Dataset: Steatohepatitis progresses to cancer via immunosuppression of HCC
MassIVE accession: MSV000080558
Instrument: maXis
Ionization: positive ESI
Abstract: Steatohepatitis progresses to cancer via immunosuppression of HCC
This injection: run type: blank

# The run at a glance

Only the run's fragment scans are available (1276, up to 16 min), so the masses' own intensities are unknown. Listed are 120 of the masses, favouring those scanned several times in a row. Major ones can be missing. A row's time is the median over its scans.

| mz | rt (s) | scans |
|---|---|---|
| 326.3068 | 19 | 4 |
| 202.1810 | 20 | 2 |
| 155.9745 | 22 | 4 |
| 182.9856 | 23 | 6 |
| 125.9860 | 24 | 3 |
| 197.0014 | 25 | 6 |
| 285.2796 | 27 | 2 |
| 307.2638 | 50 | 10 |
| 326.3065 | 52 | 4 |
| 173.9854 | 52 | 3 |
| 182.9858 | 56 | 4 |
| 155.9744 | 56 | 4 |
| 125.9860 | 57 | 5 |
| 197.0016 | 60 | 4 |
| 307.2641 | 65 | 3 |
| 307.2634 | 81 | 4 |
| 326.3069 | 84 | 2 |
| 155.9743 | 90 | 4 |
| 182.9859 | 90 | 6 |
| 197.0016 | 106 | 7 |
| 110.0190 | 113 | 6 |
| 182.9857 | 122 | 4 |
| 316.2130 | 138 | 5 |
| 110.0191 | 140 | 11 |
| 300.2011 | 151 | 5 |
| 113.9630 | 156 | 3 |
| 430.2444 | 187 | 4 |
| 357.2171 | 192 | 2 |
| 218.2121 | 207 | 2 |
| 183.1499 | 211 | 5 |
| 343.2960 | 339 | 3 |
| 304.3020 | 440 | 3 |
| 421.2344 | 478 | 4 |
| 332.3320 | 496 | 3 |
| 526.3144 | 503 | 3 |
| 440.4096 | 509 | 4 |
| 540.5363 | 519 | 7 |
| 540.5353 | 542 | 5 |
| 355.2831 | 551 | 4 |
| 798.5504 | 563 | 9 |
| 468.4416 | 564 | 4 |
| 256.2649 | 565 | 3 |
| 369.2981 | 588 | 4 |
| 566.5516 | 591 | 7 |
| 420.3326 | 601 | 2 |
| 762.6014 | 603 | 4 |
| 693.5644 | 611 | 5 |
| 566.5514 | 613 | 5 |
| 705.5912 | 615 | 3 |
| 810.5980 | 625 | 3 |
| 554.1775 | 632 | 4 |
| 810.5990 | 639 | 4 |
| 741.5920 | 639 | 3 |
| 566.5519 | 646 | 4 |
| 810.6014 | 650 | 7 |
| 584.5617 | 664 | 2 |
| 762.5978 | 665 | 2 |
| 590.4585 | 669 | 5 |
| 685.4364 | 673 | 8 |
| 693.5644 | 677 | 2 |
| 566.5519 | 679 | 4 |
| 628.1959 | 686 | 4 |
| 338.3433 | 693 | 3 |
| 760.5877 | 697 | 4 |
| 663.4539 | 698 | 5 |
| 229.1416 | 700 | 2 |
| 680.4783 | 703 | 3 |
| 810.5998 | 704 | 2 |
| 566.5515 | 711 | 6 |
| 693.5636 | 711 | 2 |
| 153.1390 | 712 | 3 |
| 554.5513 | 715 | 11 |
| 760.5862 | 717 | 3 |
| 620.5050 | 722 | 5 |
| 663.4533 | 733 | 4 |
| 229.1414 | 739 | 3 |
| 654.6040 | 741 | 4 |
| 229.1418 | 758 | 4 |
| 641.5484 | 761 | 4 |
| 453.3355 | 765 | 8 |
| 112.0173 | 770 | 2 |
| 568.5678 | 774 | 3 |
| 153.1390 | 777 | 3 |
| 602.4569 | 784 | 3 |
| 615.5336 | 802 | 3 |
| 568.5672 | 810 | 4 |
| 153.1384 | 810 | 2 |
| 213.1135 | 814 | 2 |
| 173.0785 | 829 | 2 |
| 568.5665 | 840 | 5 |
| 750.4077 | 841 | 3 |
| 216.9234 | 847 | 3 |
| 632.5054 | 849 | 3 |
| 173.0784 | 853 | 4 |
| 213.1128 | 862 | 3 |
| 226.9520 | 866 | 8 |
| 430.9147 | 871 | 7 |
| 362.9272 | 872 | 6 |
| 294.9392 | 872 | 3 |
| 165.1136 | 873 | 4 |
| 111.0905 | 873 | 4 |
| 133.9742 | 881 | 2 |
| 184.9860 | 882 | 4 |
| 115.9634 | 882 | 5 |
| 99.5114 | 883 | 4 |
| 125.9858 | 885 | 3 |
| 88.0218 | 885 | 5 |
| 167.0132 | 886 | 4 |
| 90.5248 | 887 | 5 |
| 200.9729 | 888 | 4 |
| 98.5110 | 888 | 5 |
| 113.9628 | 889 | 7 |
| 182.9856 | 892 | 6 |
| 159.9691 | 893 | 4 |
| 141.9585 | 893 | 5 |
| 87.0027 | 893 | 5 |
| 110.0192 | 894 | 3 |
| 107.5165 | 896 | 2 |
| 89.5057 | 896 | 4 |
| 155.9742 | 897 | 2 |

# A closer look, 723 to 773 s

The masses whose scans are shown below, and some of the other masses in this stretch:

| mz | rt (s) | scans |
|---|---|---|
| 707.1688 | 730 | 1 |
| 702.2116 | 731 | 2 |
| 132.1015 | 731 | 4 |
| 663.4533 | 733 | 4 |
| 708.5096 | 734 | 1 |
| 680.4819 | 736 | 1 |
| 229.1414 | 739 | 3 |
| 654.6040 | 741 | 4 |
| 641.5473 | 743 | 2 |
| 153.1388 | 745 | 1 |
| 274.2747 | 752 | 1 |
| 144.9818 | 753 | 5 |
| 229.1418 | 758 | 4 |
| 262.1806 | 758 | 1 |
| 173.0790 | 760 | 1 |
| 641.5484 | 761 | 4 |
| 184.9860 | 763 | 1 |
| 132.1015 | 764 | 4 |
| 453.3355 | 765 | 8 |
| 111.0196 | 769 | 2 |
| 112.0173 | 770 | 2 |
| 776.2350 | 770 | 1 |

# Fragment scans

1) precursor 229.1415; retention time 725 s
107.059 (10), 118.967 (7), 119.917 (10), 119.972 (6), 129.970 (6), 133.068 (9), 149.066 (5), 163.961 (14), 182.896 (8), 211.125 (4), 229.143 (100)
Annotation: Best ion formula, uncertain: C12H21O4+. Possibly formed in the source.

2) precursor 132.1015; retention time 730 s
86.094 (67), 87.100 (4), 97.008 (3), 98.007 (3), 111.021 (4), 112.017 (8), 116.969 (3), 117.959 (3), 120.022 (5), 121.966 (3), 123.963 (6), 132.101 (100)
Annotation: Composition C6H14NO2+; not identified further. A better scan would help confirm this.

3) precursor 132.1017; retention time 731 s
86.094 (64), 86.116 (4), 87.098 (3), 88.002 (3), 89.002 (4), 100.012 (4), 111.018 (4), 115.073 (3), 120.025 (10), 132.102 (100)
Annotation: Composition C6H14NO2+; not identified further. A better scan would help confirm this.

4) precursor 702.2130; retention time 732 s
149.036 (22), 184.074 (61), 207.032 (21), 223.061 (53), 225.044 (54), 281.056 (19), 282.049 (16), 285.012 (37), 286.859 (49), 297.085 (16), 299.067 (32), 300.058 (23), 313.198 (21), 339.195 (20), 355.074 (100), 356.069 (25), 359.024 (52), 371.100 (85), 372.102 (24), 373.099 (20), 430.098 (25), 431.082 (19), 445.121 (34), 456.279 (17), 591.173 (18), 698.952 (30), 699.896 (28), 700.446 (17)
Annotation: Likely siloxane background ion. A better scan would help confirm this.

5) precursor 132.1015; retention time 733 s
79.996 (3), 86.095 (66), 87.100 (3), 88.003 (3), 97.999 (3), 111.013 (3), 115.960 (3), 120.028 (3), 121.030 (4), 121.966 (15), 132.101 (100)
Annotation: C6H14NO2+; most likely C6H13NO2 as [M+H]+. No structure assigned. Class: Carboxylic acids and derivatives. A better scan would help confirm this.
Possible structures for C6H13NO2 [M+H]+ (probability):
  Leucine, CC(C)CC(N)C(=O)O 16%
  Isoleucine, CCC(C)C(N)C(=O)O 3%
  not listed 81%

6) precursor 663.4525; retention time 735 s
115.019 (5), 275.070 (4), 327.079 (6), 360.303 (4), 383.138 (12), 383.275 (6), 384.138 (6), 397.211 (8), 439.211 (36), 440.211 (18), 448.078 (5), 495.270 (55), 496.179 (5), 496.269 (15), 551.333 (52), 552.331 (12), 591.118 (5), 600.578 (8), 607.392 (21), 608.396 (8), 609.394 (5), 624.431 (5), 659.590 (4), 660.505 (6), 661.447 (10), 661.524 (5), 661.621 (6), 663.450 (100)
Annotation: [M+H]+ of C42H63O4P; a weak lead is Tris(2,4-di-tert-butylphenyl)phosphate, CC(C)(C)c1ccc(OP(=O)(Oc2ccc(C(C)(C)C)cc2C(C)(C)C)Oc2ccc(C(C)(C)C)cc2C(C)(C)C)c(C(C)(C)C)c1 or something close to it. A better scan would help confirm this.
Possible structures for C42H63O4P [M+H]+ (probability):
  Tris(2,4-di-tert-butylphenyl)phosphate, CC(C)(C)c1ccc(OP(=O)(Oc2ccc(C(C)(C)C)cc2C(C)(C)C)Oc2ccc(C(C)(C)C)cc2C(C)(C)C)c(C(C)(C)C)c1 39%
  tris(2,6-ditert-butylphenyl) phosphate, CC(C)(C)c1cccc(C(C)(C)C)c1OP(=O)(Oc1c(C(C)(C)C)cccc1C(C)(C)C)Oc1c(C(C)(C)C)cccc1C(C)(C)C 3%
  not listed 58%

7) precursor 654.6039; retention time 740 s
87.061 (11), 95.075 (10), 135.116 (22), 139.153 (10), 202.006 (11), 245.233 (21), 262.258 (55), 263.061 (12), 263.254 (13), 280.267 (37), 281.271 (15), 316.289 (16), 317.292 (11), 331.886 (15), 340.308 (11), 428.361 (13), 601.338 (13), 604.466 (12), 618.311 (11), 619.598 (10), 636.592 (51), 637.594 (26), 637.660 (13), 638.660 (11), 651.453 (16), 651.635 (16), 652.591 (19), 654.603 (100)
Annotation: Fragment formulas: 636.592 C40H78NO4+, 135.116 C10H15+. Best ion formula, uncertain: C40H80NO5+. Much of the strong signal is not assigned to this ion.

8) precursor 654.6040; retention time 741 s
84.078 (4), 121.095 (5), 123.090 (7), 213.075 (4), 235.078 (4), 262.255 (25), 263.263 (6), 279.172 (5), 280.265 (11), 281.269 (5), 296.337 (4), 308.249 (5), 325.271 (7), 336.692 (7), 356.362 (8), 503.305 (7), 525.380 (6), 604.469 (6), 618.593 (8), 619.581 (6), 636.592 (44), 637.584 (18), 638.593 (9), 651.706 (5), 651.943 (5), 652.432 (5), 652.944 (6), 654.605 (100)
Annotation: Peaks explained: 636.592 C40H78NO4+, 325.271 C20H37O3+, 280.265 C18H34NO+, 262.255 C18H32N+. Tentatively the lipid Cer 40:1;O4 (C40H79NO5, [M+H]+).

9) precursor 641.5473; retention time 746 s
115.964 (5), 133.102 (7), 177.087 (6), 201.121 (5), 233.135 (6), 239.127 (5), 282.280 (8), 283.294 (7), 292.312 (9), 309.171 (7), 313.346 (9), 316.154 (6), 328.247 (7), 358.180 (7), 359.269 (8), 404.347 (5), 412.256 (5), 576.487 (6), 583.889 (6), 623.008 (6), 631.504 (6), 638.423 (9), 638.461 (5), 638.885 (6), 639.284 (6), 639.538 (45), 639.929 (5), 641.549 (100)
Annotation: Not annotated.

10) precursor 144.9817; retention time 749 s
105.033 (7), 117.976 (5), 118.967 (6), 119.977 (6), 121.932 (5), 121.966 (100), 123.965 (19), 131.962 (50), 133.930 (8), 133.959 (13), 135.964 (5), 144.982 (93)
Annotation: Likely inorganic or metal-containing ion.

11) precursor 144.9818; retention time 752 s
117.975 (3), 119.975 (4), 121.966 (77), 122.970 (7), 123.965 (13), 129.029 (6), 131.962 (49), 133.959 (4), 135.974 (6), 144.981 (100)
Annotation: Likely inorganic or metal-containing ion.

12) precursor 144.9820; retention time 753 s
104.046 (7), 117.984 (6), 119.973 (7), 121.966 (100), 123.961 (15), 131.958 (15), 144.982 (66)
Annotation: Likely inorganic or metal-containing ion.

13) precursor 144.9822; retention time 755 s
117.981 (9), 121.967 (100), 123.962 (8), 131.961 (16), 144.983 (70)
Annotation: Likely inorganic or metal-containing ion.

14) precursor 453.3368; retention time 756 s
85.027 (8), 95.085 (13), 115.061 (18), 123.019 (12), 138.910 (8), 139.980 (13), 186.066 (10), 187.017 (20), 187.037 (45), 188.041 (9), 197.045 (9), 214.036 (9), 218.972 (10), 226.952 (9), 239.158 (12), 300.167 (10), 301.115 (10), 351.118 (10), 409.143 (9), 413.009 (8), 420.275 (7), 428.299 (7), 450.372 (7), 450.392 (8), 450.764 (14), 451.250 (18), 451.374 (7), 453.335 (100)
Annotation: Best ion formula, uncertain: C30H45O3+. A better scan would help confirm this. Much of the strong signal is not assigned to this ion.

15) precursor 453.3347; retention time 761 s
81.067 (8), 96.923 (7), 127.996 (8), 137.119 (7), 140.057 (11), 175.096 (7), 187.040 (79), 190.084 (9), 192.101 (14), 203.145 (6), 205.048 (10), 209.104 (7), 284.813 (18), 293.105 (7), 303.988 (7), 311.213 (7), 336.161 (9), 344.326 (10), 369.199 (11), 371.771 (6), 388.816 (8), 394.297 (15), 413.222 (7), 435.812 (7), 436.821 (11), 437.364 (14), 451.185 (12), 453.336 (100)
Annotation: Best ion formula, uncertain: C30H45O3+. A better scan would help confirm this.

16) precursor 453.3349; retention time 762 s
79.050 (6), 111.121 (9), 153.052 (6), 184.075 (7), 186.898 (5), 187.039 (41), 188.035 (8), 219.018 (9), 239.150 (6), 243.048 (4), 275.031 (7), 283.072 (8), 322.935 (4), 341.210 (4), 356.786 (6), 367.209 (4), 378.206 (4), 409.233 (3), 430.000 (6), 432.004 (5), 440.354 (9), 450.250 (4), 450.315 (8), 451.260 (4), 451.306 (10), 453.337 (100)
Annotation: Best ion formula, uncertain: C30H45O3+. A better scan would help confirm this.

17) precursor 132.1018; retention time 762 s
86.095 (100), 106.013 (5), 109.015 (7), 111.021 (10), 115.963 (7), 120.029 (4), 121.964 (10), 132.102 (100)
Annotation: [M+H]+ of C6H13NO2; a weak lead is Leucine, CC(C)CC(N)C(=O)O or something close to it. Class: Carboxylic acids and derivatives. A better scan would help confirm this.

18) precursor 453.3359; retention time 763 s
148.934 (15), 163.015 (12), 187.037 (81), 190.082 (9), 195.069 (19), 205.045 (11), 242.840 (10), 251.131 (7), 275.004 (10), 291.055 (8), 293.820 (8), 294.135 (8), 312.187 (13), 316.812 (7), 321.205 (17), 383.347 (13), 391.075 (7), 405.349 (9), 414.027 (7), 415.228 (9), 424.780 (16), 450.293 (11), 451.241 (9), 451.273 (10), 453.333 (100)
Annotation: Best ion formula, uncertain: C30H45O3+. A better scan would help confirm this.

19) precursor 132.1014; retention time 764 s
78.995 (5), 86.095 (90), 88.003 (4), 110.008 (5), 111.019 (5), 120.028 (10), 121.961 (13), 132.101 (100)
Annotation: [M+H]+ of C6H13NO2; a weak lead is Leucine, CC(C)CC(N)C(=O)O or something close to it.

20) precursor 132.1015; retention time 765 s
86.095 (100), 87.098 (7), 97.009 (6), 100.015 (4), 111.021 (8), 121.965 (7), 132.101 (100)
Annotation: [M+H]+ of C6H13NO2; a weak lead is Leucine, CC(C)CC(N)C(=O)O or something close to it. Class: Carboxylic acids and derivatives. A better scan would help confirm this.

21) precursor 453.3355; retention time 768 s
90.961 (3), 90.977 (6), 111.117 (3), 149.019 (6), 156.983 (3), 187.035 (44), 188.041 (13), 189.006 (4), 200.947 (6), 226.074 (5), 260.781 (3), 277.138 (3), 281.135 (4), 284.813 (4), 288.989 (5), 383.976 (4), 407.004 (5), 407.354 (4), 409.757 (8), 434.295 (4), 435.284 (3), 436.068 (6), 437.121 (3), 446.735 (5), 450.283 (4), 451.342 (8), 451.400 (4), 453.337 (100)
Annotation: Best ion formula, uncertain: C30H45O3+. A better scan would help confirm this.

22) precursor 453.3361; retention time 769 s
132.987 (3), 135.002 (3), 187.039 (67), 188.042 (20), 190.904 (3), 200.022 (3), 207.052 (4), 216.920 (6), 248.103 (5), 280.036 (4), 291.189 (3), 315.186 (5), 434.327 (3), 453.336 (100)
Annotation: Best ion formula, uncertain: C30H45O3+. A better scan would help confirm this.

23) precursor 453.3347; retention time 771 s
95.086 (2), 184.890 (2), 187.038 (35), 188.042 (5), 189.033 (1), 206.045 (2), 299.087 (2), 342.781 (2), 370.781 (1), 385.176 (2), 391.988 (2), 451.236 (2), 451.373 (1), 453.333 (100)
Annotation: Best ion formula, uncertain: C30H45O3+. A better scan would help confirm this.

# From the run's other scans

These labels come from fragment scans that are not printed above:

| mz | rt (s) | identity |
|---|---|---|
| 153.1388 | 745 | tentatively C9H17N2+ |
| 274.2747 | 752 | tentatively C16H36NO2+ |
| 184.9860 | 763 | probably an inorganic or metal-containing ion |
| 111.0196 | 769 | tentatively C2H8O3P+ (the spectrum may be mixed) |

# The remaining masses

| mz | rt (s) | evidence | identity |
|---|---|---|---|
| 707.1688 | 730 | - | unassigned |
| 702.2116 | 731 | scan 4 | probably a siloxane background ion |
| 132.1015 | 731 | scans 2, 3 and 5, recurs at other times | probably C6H13NO2 [M+H]+ (perhaps background, or a peak's tail) |
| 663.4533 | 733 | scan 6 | tentatively Tris(2,4-di-tert-butylphenyl)phosphate or an isomer, C42H63O4P [M+H]+, usually a lab contaminant |
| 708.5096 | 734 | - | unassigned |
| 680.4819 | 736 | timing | probably [M+NH4]+ of the molecule that gives 663.4533 (tentatively Tris(2,4-di-tert-butylphenyl)phosphate or an isomer), usually a lab contaminant |
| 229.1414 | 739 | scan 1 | tentatively C12H21O4+ |
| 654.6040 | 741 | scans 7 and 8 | tentatively Cer 40:1;O4, C40H79NO5 [M+H]+ |
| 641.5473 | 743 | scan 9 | unassigned |
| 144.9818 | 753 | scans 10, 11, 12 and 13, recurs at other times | probably an inorganic or metal-containing ion (perhaps background, or a peak's tail) |
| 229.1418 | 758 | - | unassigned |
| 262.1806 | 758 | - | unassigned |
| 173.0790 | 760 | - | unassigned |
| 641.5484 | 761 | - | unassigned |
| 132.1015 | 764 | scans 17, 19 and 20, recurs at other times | tentatively Leucine or an isomer, C6H13NO2 [M+H]+ (perhaps background, or a peak's tail) |
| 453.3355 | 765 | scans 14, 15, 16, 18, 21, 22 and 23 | tentatively C30H45O3+ (the spectrum may be mixed) |
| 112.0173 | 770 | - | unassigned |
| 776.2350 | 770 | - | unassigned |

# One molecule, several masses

- At 733 s, 2 masses probably come from one molecule, tentatively Tris(2,4-di-tert-butylphenyl)phosphate or an isomer (C42H63O4P), usually a lab contaminant: 663.4533 [M+H]+ and 680.4819 [M+NH4]+.